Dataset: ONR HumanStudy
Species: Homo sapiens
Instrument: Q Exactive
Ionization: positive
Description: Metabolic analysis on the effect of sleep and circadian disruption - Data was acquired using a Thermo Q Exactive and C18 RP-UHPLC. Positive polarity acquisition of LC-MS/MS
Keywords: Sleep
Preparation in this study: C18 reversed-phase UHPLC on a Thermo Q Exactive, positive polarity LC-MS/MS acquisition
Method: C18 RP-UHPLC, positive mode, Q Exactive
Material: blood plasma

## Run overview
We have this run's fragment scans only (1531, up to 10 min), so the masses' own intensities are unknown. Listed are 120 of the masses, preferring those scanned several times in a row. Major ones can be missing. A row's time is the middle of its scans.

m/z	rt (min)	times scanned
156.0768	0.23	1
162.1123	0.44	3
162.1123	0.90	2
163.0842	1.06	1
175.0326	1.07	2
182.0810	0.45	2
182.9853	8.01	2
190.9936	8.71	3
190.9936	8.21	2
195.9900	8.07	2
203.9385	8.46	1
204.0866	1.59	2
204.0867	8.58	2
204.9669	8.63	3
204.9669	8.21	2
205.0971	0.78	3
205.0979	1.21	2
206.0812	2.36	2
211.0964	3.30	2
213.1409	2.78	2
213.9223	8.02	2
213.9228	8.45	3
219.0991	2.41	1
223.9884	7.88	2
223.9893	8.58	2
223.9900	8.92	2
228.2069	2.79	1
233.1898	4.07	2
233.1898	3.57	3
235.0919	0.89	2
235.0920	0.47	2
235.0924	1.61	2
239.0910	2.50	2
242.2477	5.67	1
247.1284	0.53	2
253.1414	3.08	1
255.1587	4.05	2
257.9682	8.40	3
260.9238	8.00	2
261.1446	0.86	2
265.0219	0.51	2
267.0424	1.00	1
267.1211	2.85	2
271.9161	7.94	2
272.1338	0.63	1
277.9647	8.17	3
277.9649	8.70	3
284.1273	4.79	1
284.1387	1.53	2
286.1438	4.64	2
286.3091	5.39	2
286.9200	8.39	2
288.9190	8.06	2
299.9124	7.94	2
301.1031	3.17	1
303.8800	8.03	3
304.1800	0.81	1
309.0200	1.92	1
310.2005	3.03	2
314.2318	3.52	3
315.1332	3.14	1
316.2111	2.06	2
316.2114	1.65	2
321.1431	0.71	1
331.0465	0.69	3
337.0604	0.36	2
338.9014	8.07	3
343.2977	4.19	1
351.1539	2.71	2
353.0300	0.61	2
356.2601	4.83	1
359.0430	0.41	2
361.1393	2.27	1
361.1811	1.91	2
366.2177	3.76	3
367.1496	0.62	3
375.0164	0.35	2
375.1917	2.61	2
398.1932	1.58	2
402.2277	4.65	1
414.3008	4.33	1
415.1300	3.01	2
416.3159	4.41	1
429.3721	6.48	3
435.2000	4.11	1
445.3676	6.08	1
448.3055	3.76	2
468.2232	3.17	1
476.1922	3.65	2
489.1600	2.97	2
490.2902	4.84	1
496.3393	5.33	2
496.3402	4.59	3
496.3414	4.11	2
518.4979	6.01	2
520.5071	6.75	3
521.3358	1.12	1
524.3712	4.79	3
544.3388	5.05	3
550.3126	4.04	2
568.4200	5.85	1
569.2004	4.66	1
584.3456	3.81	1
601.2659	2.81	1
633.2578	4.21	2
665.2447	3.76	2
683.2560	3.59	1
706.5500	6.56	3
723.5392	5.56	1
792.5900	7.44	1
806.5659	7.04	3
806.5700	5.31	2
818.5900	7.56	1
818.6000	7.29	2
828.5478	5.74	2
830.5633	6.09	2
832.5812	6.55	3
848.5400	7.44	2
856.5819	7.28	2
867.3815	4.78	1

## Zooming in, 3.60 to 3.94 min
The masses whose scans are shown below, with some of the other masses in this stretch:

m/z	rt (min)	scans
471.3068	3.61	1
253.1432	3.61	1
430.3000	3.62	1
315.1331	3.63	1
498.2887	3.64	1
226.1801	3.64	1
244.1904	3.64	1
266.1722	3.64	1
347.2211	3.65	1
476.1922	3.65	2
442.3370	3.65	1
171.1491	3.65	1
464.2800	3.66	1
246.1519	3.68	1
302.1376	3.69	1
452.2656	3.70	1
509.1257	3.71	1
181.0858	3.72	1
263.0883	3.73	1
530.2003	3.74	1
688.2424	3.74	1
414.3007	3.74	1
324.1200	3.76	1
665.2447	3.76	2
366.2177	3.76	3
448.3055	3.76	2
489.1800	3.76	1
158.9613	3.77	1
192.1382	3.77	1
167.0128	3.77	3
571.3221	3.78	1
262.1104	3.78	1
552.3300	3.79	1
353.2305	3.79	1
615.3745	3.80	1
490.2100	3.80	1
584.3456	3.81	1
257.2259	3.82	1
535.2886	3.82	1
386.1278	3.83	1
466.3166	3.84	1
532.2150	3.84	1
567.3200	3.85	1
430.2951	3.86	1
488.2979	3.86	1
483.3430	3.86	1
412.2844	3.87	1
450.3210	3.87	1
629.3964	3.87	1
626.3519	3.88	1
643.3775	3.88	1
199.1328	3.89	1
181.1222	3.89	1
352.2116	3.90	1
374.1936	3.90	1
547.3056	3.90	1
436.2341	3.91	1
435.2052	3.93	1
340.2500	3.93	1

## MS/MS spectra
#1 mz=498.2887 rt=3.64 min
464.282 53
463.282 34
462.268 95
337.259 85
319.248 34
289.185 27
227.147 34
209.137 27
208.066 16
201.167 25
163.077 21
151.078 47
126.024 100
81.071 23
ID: Composition C26H44NO6S+; not identified further. Confidence 0.99. Class: Steroids and steroid derivatives.
Fragment ions: 462.268 = C26H40NO4S+ loss of 2 H2O | 337.259 = C17H37O6+ loss of C9H7NS | 319.248 = C17H35O5+ loss of C9H9NOS | 289.185 = C15H29O3S+ | 227.147 = C13H23OS+ | 209.137 = C13H21S+ | 201.167 = C12H25S+

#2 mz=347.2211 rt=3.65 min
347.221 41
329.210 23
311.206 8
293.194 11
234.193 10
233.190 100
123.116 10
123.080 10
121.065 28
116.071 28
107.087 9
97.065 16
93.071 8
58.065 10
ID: C21H31O4+; most likely C21H30O4 as [M+H]+. No structure assigned. Confidence 0.91. Class: Steroids and steroid derivatives.
Fragment ions: 347.221 = precursor | 329.210 = C21H29O3+ loss of H2O | 233.190 = C16H25O+ loss of C5H6O3 | 123.116 = C9H15+ | 123.080 = C8H11O+ | 121.065 = C8H9O+ | 97.065 = C6H9O+ | 93.071 = C7H9+

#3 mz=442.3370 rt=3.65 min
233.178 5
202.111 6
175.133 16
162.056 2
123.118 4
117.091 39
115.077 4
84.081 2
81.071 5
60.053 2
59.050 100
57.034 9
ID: [M+NH4]+ of C21H44O8, probably PPG (7), CC(O)COC(C)COC(C)COC(C)COC(C)COC(C)COC(C)CO. Confidence 0.85. Class: Organooxygen compounds.
Chance of each structure for C21H44O8 [M+NH4]+: PPG (7), CC(O)COC(C)COC(C)COC(C)COC(C)COC(C)COC(C)CO 85% | CC(O)COCC(C)OCC(C)OCC(C)OCC(C)OCC(C)OCC(C)O 3% | something else 12%
Fragment ions: 175.133 = C9H19O3+ | 117.091 = C6H13O2+ | 81.071 = C6H9+ | 59.050 = C3H7O+ | 57.034 = C3H5O+

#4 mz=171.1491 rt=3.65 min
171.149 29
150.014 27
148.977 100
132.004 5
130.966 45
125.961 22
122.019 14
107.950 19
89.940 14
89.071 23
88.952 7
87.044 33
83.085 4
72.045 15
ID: Best ion formula, uncertain: C9H19N2O+. Much of the strong signal is not assigned to this ion.

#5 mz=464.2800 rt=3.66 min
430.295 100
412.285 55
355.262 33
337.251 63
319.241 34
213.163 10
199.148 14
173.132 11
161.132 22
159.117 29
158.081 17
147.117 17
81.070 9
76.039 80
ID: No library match. Tentative formulas, best first: C26H42NO4S+, score 0.29. Small ions: 173.132 C13H17+, 161.132 C12H17+, 159.117 C12H15+, 147.117 C11H15+, 81.070 C6H9+, 76.039 C2H6NO2+.

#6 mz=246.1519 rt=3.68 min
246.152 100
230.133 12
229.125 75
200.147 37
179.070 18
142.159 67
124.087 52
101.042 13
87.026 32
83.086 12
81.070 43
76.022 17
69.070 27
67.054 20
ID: [M+H]+ of C12H23NO2S; best candidate, uncertain: 2-octyl-1,3-thiazolidine-4-carboxylic acid, CCCCCCCCC1NC(C(=O)O)CS1. Confidence 0.66.
Chance of each structure for C12H23NO2S [M+H]+: 2-octyl-1,3-thiazolidine-4-carboxylic acid, CCCCCCCCC1NC(C(=O)O)CS1 66% | 2-heptyl-2-methyl-1,3-thiazolidine-4-carboxylic acid, CCCCCCCC1(C)NC(C(=O)O)CS1 3% | something else 31%
Fragment ions: 246.152 = precursor | 229.125 = C12H21O2S+ loss of NH3 | 200.147 = C11H22NS+ loss of CH2O2 | 142.159 = C9H20N+ loss of C3H4O2S | 101.042 = C5H9S+ loss of C7H15NO2 | 87.026 = C4H7S+ loss of C8H17NO2 | 83.086 = C6H11+ loss of C6H13NO2S | 81.070 = C6H9+ loss of C6H15NO2S | 76.022 = C2H6NS+ loss of C10H18O2 | 69.070 = C5H9+ loss of C7H15NO2S | 67.054 = C5H7+ loss of C7H17NO2S

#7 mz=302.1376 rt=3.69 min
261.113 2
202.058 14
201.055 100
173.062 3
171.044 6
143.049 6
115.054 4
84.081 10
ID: C17H20NO4+; most likely C17H19NO4 as [M+H]+. No structure assigned. Confidence 0.97. Class: Benzodioxoles.
Chance of each structure for C17H19NO4 [M+H]+: O=C(C=CC=Cc1ccc2c(c1)OCO2)N1CCCC(O)C1 27% | O=C(C=CC=Cc1ccc2c(c1)OCO2)N1CCC(O)CC1 24% | something else 49%
Fragment ions: 201.055 = C12H9O3+ loss of C5H11NO | 171.044 = C11H7O2+ loss of C6H13NO2 | 143.049 = C10H7O+ loss of C7H13NO3 | 115.054 = C9H7+ loss of C8H13NO4 | 84.081 = C5H10N+

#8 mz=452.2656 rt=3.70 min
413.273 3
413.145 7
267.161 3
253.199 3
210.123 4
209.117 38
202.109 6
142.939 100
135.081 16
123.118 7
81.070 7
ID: Best ion formula, uncertain: C24H38NO7+. This scan alone may not settle the call. Much of the strong signal is not assigned to this ion.

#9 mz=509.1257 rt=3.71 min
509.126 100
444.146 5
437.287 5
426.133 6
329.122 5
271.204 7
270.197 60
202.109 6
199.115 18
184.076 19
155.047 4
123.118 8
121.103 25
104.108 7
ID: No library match. No formula scored well. Small ions: 123.118 C9H15+, 104.108 C5H14NO+.

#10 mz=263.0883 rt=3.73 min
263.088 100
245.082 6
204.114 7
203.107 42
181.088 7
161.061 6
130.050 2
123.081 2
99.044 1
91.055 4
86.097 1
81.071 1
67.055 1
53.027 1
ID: Best ion formula, uncertain: C12H16NaO5+. This spectrum alone may not be enough to confirm it.

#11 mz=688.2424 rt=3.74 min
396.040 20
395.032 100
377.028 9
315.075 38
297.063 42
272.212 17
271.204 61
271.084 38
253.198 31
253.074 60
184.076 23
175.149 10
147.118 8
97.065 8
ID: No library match. No formula scored well. Small ions: 97.065 C6H9O+.

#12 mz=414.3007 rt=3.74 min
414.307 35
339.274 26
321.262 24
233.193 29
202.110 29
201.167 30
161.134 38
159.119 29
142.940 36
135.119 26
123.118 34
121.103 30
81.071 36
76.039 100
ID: Composition C26H40NO3+; not identified further. This scan alone may not settle the call.

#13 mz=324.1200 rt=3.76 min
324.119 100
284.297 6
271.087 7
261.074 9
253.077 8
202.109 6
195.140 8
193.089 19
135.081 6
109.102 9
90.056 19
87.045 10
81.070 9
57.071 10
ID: Appears at about the same time as scan 7, and together they fit one molecule, C17H19NO4, as [M+H]+ there and [M+Na]+ here. That would make the ion C17H19NNaO4+.
Fragment ions: 324.119 = precursor | 193.089 = C14H11N+• | 135.081 = C9H11O+ loss of C8H8NNaO3 | 109.102 = C8H13+ | 90.056 = C3H8NO2+ | 87.045 = C4H7O2+ | 81.070 = C6H9+ | 57.071 = C4H9+

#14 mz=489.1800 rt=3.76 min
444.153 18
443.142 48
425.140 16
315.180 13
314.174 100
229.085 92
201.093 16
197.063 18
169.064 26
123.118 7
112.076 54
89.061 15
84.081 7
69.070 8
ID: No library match. Tentative formulas, best first: C23H29N4O6S+, score 0.08. Small ions: 123.118 C9H15+, 89.061 C4H9O2+, 84.081 C5H10N+, 69.070 C5H9+.

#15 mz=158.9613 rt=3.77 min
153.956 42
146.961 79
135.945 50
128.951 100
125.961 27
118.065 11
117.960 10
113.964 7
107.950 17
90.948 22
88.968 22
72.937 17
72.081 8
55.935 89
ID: Likely inorganic or metal-containing ion. Confidence 0.80.

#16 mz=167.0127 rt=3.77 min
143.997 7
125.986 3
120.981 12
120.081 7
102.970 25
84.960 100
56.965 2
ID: Likely inorganic or metal-containing ion. Confidence 0.80.

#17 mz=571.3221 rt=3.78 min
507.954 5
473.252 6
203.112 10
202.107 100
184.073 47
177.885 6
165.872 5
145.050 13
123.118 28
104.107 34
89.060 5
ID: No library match. No formula scored well. Small ions: 104.107 C5H14NO+, 89.060 C4H9O2+.

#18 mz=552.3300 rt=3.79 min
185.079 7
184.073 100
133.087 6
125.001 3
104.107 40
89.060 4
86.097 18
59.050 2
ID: A weak lead: LPC 18:2;O2, C26H50NO9P, [M+H]+. Confidence 0.90.
Fragment ions: 184.073 = C5H15NO4P+ | 133.087 = C6H13O3+ | 104.107 = C5H14NO+ | 86.097 = C5H12N+

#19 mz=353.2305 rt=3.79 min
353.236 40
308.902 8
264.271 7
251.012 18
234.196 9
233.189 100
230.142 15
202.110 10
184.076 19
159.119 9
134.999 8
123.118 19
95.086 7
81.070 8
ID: Best ion formula, uncertain: C20H33O5+. This scan alone may not settle the call. Confidence 0.74.
Fragment ions: 353.236 = precursor | 233.189 = C16H25O+ loss of C4H8O4 | 95.086 = C7H11+ | 81.070 = C6H9+

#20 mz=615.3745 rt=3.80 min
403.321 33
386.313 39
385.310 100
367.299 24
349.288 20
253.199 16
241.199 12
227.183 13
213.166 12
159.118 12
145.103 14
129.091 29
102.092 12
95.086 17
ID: Composition C32H55O11+; not identified further. This scan alone may not settle the call. Much of the strong signal is not assigned to this ion.

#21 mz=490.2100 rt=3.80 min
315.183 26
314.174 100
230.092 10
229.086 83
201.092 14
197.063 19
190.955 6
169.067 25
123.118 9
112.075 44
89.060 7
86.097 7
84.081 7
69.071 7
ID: C25H32NO9+; most likely C25H31NO9 as [M+H]+. No structure assigned. Confidence 0.87. Class: Organooxygen compounds.
Chance of each structure for C25H31NO9 [M+H]+: COc1cc(C=CC=CC=CC(=O)N2CCCCC2)ccc1OC1OC(C(=O)O)C(O)C(O)C1O (in silico) 15% | something else 85%
Fragment ions: 315.183 = C19H25NO3+• | 314.174 = C19H24NO3+ loss of C6H8O6 | 229.086 = C14H13O3+ | 201.092 = C13H13O2+ | 112.075 = C6H10NO+ | 89.060 = C4H9O2+ | 86.097 = C5H12N+ | 84.081 = C5H10N+ | 69.071 = C5H9+

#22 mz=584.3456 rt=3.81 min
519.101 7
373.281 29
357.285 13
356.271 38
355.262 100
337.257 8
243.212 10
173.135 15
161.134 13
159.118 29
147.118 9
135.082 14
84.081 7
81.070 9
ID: Best ion formula, uncertain: C30H50NO10+. Confidence 0.81. Class: Steroids and steroid derivatives.
Fragment ions: 356.271 = C24H36O2+• | 355.262 = C24H35O2+ | 337.257 = C17H37O6+ | 81.070 = C6H9+

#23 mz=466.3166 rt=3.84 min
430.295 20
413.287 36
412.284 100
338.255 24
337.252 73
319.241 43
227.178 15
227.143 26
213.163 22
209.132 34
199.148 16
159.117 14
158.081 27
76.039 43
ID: C26H43NO6, seen as [M+H]+. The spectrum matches glycocholic acid, CC(CCC(=O)NCC(=O)O)C1CCC2C3C(O)CC4CC(O)CCC4(C)C3CC(O)C12C (MSI level 2). Regioisomers cannot be ruled out by MS2.
Fragment ions: 430.295 = C26H40NO4+ loss of 2 H2O | 412.284 = C26H38NO3+ loss of 3 H2O | 337.252 = C24H33O+ | 319.241 = C24H31+ | 227.178 = C17H23+ | 227.143 = C16H19O+ | 213.163 = C16H21+ | 209.132 = C16H17+ | 199.148 = C15H19+ | 159.117 = C12H15+ | 158.081 = C7H12NO3+ (*C(C)CCC(=O)NCC(=O)O) | 76.039 = C2H6NO2+

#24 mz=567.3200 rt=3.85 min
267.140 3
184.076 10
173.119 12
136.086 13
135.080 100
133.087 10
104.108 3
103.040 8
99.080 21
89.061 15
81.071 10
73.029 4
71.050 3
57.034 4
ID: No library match. No formula scored well. Small ions: 103.040 C4H7O3+, 89.061 C4H9O2+, 81.071 C6H9+.

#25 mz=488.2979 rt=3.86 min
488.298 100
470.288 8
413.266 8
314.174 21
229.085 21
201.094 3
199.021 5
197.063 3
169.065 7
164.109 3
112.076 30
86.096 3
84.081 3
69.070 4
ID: Comes out with scan 23, and together they fit one molecule, C26H43NO6, as [M+H]+ there and [M+Na]+ here. Tentatively glycocholic acid, CC(CCC(=O)NCC(=O)O)C1CCC2C3C(O)CC4CC(O)CCC4(C)C3CC(O)C12C or a related isomer (C26H43NO6, [M+Na]+). Confidence 0.68. Class: Steroids and steroid derivatives. This scan alone may not settle the call.
Fragment ions: 488.298 = precursor | 470.288 = C26H41NNaO5+ loss of H2O | 413.266 = C24H38NaO4+ loss of C2H5NO2 | 314.174 = C17H25NNaO3+ loss of C9H18O3 | 229.085 = C14H13O3+ | 199.021 = C6H8NaO6+ | 169.065 = C12H9O+ | 112.076 = C6H10NO+ | 86.096 = C5H12N+ | 84.081 = C5H10N+ | 69.070 = C5H9+

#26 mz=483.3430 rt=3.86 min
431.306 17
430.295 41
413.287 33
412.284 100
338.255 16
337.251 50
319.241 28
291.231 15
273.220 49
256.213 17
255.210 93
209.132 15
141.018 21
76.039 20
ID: Appears at about the same time as scan 23, and together they fit one molecule, C26H43NO6, as [M+H]+ there and [M+NH4]+ here. So this ion is probably C26H47N2O6+.
Fragment ions: 430.295 = C26H40NO4+ loss of 2 H2O + NH3 | 412.284 = C26H38NO3+ | 337.251 = C24H33O+ | 319.241 = C24H31+ | 291.231 = C19H31O2+ loss of C7H16N2O4 | 273.220 = C19H29O+ | 255.210 = C19H27+ | 209.132 = C16H17+ | 141.018 = C6H5O4+ | 76.039 = C2H6NO2+

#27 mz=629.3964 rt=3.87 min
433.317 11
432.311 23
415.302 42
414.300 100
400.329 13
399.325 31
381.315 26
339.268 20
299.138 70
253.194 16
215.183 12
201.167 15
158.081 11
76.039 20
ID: Best ion formula, uncertain: C32H57N2O10+. Another ion of the same compound would help confirm this. Confidence 0.52.
Fragment ions: 432.311 = C26H42NO4+ loss of C6H15NO6 | 399.325 = C27H43O2+ | 339.268 = C24H35O+ | 299.138 = C17H19N2O3+ | 253.194 = C19H25+ | 158.081 = C7H12NO3+ | 76.039 = C2H6NO2+

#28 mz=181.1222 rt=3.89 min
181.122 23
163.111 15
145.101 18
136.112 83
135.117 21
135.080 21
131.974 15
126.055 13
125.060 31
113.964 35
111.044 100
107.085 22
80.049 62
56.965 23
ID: C11H17O2+; most likely C11H16O2 as [M+H]+. No structure assigned. Confidence 0.83.
Chance of each structure for C11H16O2 [M+H]+: Dihydroactinidiolide, CC1(C)CCCC2(C)OC(=O)C=C12 31% | 4-(4-methylpent-3-enyl)-2,3-dihydropyran-6-one, CC(C)=CCCC1=CC(=O)OCC1 11% | 3-hexyl-5-methylidenefuran-2-one, C=C1C=C(CCCCCC)C(=O)O1 9% | something else 49%
Fragment ions: 181.122 = precursor | 163.111 = C11H15O+ loss of H2O | 145.101 = C11H13+ loss of 2 H2O | 135.117 = C10H15+ loss of CH2O2 | 135.080 = C9H11O+ loss of C2H6O | 125.060 = C7H9O2+ loss of C4H8 | 111.044 = C6H7O2+ loss of C5H10 | 107.085 = C8H11+ loss of C3H6O2

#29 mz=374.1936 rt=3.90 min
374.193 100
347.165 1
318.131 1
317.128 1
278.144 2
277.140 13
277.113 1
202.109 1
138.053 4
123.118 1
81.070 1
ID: C19H29NNaO5+; most likely C19H29NO5 as [M+Na]+. No structure assigned. Confidence 0.89. Class: Carboxylic acids and derivatives.
Fragment ions: 374.193 = precursor | 277.140 = C14H22NaO4+ loss of C5H7NO | 138.053 = C5H9NNaO2+ | 81.070 = C6H9+

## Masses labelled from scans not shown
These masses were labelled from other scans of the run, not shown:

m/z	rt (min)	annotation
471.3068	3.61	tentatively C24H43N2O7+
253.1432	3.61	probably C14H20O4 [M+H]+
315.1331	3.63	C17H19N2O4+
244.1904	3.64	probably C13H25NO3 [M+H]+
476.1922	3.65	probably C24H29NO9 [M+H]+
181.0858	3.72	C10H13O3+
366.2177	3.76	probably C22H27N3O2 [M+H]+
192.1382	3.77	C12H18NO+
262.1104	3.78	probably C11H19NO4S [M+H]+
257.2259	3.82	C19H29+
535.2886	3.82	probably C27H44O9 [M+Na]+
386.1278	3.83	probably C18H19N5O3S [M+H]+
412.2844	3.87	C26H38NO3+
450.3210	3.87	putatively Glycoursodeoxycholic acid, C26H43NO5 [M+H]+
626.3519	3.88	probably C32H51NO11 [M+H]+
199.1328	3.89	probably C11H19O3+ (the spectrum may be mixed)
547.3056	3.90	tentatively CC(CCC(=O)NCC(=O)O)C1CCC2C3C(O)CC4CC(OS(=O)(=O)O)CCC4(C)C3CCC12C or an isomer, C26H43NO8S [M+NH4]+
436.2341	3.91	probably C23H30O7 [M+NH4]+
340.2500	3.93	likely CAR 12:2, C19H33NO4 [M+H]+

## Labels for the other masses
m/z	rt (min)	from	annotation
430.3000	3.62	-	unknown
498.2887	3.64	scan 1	C26H44NO6S+
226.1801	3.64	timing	probably [M+H-H2O]+ of the molecule that gives 244.1904 (C13H25NO3)
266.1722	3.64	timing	probably [M+Na]+ of the molecule that gives 244.1904 (C13H25NO3)
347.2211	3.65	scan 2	probably C21H30O4 [M+H]+
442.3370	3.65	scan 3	likely PPG (7), C21H44O8 [M+NH4]+, usually a lab contaminant
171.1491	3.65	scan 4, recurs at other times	tentatively C9H19N2O+ (the spectrum may be mixed) (perhaps background, or a peak's tail)
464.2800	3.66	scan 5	unknown
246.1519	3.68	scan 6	tentatively 2-octyl-1,3-thiazolidine-4-carboxylic acid, C12H23NO2S [M+H]+
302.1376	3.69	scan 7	probably C17H19NO4 [M+H]+
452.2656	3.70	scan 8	tentatively C24H38NO7+ (the spectrum may be mixed)
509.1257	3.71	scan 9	unknown
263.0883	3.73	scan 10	tentatively C12H16NaO5+
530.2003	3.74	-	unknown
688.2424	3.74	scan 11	unknown
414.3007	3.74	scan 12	probably C26H40NO3+
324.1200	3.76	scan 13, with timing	probably [M+Na]+ of the molecule that gives 302.1376 (C17H19NO4)
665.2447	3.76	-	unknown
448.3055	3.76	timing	probably [M+H-H2O]+ of the molecule that gives 466.3166 (putatively glycocholic acid)
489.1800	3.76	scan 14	unknown
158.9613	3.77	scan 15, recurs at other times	probably an inorganic or metal-containing ion (perhaps background, or a peak's tail)
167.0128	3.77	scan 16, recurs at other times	probably an inorganic or metal-containing ion (perhaps background, or a peak's tail)
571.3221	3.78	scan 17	unknown
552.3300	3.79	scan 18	tentatively LPC 18:2;O2, C26H50NO9P [M+H]+
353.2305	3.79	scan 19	tentatively C20H33O5+
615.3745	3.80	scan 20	probably C32H55O11+ (the spectrum may be mixed)
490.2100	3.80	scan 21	probably C25H31NO9 [M+H]+
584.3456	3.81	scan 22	tentatively C30H50NO10+
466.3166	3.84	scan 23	putatively glycocholic acid, C26H43NO6 [M+H]+
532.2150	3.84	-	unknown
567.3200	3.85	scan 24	unknown
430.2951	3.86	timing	probably [M+H-2H2O]+ of the molecule that gives 466.3166 (putatively glycocholic acid)
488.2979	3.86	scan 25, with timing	probably [M+Na]+ of the molecule that gives 466.3166 (putatively glycocholic acid)
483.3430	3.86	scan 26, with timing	probably [M+NH4]+ of the molecule that gives 466.3166 (putatively glycocholic acid)
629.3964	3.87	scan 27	tentatively C32H57N2O10+
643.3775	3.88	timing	probably [M+NH4]+ of the molecule that gives 626.3519 (C32H51NO11)
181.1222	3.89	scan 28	probably C11H16O2 [M+H]+
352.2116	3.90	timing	probably [M+H]+ of the molecule that gives 374.1936 (C19H29NO5)
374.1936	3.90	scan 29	probably C19H29NO5 [M+Na]+
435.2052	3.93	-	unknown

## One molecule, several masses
- At 3.64 min, 3 masses probably come from one molecule, C13H25NO3: 244.1904 [M+H]+, 266.1722 [M+Na]+ and 226.1801 [M+H-H2O]+.
- At 3.69 min, 2 masses probably come from one molecule, C17H19NO4: 302.1376 [M+H]+ and 324.1200 [M+Na]+.
- At 3.84 min, 5 masses probably come from one molecule, putatively glycocholic acid (C26H43NO6): 466.3166 [M+H]+, 488.2979 [M+Na]+, 483.3430 [M+NH4]+, 448.3055 [M+H-H2O]+ and 430.2951 [M+H-2H2O]+.
- At 3.88 min, 2 masses probably come from one molecule, C32H51NO11: 626.3519 [M+H]+ and 643.3775 [M+NH4]+.
- At 3.90 min, 2 masses probably come from one molecule, C19H29NO5: 374.1936 [M+Na]+ and 352.2116 [M+H]+.